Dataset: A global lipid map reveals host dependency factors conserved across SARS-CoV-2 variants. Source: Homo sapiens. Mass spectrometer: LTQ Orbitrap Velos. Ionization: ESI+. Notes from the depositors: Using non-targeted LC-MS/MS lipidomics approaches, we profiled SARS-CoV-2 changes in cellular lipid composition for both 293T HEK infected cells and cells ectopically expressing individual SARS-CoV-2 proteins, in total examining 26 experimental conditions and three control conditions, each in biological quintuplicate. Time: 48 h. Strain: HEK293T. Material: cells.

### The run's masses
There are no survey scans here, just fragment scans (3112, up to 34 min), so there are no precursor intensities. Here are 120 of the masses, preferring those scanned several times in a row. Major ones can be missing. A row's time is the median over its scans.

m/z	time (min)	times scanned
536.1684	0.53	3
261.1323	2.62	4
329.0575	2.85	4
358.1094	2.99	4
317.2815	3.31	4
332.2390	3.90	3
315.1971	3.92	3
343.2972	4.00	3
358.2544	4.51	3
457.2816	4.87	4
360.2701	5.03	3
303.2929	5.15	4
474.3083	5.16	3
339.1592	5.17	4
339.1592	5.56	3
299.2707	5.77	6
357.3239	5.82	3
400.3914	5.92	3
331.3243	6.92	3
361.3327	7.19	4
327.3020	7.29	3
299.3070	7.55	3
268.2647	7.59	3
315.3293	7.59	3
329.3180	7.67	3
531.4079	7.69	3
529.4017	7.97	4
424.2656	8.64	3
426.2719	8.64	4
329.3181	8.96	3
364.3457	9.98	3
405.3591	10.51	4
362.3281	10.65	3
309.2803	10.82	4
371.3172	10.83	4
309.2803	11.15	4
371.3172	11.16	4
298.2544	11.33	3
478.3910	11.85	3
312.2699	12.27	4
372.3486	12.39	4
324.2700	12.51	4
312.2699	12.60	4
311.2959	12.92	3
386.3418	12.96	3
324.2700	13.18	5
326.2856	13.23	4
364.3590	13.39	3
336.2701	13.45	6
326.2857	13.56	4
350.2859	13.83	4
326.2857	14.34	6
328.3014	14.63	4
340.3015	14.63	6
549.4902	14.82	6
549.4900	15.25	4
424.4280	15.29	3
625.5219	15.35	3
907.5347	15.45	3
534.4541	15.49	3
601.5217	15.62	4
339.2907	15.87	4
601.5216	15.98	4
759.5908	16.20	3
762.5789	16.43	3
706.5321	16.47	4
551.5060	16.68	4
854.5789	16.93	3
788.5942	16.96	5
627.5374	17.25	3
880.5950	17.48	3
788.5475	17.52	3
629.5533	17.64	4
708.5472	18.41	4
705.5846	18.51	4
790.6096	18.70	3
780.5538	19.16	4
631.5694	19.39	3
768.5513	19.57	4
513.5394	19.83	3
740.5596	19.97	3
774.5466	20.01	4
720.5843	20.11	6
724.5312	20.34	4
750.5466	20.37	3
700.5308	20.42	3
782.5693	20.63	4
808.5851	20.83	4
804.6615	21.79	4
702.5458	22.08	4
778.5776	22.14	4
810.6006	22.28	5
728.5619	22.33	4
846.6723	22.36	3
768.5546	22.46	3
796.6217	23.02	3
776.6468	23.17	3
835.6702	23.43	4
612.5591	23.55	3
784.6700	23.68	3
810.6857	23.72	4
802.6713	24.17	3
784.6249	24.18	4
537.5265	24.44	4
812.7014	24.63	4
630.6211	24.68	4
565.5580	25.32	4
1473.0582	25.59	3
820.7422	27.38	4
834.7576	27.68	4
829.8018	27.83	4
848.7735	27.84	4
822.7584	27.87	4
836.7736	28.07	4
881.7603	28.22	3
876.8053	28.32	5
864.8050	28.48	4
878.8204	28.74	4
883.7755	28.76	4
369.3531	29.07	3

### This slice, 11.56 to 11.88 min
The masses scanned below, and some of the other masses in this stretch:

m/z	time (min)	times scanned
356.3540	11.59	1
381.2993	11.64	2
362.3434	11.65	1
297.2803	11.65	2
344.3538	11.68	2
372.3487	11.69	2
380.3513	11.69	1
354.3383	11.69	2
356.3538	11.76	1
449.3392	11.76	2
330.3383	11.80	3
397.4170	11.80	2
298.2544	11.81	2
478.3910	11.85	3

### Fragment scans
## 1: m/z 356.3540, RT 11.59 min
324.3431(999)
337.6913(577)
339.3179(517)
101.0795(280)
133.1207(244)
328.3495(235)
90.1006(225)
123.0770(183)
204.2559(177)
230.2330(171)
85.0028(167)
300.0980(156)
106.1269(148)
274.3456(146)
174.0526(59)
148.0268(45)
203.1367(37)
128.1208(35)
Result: Tentative composition C22H46NO2+. Some main peaks are unassigned, so the spectrum may be mixed.

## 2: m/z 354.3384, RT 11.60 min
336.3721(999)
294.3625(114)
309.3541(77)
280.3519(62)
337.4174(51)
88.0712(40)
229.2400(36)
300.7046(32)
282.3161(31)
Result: Tentative composition C22H44NO2+. Some main peaks are unassigned, so the spectrum may be mixed.

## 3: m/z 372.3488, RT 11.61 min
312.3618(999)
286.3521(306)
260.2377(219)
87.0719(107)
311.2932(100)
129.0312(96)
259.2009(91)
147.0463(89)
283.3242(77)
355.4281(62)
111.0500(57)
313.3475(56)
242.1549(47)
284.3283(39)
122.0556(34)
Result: Tentative composition C22H46NO3+.

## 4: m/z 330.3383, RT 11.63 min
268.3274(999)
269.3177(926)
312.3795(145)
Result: Tentative composition C20H44NO2+. Some main peaks are unassigned, so the spectrum may be mixed.

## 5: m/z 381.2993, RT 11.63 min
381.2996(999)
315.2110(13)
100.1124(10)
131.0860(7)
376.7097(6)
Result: Tentative composition C21H42NaO4+. This ion alone may not settle the call.

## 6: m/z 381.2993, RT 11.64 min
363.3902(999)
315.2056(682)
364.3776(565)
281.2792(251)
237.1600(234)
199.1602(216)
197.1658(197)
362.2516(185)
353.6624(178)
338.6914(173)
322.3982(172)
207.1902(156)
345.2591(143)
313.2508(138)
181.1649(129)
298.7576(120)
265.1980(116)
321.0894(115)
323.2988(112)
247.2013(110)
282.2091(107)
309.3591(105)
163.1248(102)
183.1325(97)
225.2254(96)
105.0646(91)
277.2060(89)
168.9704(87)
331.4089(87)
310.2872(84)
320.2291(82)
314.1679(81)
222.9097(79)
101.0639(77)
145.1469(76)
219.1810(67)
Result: Tentative composition C21H42NaO4+. This ion alone may not settle the call. Some main peaks are unassigned, so the spectrum may be mixed.

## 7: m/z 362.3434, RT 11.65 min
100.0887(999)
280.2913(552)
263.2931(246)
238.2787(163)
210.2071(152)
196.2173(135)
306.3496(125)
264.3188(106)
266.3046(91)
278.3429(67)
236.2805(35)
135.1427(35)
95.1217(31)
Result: Tentative composition C24H44NO+. Some main peaks are unassigned, so the spectrum may be mixed.

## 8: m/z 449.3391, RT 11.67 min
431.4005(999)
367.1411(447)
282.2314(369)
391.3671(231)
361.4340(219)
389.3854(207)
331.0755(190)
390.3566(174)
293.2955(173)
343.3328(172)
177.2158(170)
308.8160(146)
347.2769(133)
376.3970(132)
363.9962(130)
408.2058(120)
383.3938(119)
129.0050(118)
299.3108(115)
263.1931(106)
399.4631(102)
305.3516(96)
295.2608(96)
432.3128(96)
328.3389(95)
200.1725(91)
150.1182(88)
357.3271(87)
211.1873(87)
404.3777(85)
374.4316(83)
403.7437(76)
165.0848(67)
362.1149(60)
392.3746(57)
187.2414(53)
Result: Tentative composition C26H45N2O4+. A better scan would help confirm this. Some main peaks are unassigned, so the spectrum may be mixed.

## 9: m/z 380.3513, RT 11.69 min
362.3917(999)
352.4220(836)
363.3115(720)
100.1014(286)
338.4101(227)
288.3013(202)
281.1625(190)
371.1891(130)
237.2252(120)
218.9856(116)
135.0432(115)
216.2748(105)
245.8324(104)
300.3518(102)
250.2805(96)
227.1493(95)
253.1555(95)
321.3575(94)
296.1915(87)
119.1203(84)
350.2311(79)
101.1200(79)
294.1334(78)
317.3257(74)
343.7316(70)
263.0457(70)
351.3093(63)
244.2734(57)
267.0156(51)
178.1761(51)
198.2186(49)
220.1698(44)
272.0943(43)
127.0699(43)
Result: Tentative composition C22H47NNaO2+. This ion alone may not settle the call. Some main peaks are unassigned, so the spectrum may be mixed.

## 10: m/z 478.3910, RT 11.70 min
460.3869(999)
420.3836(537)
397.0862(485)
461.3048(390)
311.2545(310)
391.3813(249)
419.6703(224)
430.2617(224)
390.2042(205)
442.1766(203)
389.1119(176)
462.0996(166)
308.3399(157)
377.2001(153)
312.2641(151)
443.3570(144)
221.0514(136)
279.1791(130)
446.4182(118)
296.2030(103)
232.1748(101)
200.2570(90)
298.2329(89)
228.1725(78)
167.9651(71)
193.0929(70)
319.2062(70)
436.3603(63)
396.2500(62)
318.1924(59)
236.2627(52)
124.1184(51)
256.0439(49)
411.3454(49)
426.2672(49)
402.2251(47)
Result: Tentative composition C29H52NO4+. Some main peaks are unassigned, so the spectrum may be mixed.

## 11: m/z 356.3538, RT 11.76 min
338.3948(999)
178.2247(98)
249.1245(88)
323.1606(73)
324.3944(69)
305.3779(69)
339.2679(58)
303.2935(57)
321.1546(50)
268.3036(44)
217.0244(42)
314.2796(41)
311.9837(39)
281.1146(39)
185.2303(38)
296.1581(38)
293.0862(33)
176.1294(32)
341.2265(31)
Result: Tentative composition C22H46NO2+. Some main peaks are unassigned, so the spectrum may be mixed.

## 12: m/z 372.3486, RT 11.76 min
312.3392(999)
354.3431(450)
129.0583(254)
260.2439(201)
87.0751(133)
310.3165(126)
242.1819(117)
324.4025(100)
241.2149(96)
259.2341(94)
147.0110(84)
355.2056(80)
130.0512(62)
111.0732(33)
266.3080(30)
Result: Composition C22H46NO3+; not identified further.

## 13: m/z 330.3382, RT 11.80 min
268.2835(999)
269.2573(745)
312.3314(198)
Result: Tentative composition C20H44NO2+. Some main peaks are unassigned, so the spectrum may be mixed.

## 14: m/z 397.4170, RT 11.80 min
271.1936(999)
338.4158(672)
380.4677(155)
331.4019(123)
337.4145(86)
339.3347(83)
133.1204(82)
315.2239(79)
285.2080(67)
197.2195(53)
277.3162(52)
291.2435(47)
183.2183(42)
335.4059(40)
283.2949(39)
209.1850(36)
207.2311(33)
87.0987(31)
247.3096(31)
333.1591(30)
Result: Tentative composition C25H53N2O+. A better scan would help confirm this. Some main peaks are unassigned, so the spectrum may be mixed.

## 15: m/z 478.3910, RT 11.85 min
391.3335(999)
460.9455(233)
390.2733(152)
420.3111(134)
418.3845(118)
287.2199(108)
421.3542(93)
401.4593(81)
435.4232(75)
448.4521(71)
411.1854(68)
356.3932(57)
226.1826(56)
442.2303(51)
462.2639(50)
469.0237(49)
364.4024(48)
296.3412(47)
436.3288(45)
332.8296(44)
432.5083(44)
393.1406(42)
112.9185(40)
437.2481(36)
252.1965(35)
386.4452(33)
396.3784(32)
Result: Tentative composition C29H52NO4+.

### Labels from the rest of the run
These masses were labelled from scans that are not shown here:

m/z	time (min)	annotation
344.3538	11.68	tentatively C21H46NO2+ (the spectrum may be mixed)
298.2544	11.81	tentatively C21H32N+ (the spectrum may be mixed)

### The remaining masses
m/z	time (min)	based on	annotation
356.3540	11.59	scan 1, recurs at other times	tentatively C22H46NO2+ (the spectrum may be mixed) (perhaps background, or a peak's tail)
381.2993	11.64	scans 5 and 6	tentatively C21H42NaO4+
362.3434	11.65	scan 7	tentatively C24H44NO+ (the spectrum may be mixed)
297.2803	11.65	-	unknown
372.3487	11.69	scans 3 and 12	tentatively C22H46NO3+
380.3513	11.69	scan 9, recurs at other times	tentatively C22H47NNaO2+ (the spectrum may be mixed) (perhaps background, or a peak's tail)
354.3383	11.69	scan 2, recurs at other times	tentatively C22H44NO2+ (the spectrum may be mixed) (perhaps background, or a peak's tail)
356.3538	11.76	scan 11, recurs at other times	tentatively C22H46NO2+ (the spectrum may be mixed) (perhaps background, or a peak's tail)
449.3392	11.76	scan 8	tentatively C26H45N2O4+ (the spectrum may be mixed)
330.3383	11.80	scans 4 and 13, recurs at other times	tentatively C20H44NO2+ (the spectrum may be mixed) (perhaps background, or a peak's tail)
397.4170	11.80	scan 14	tentatively C25H53N2O+ (the spectrum may be mixed)
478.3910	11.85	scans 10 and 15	tentatively C29H52NO4+ (the spectrum may be mixed)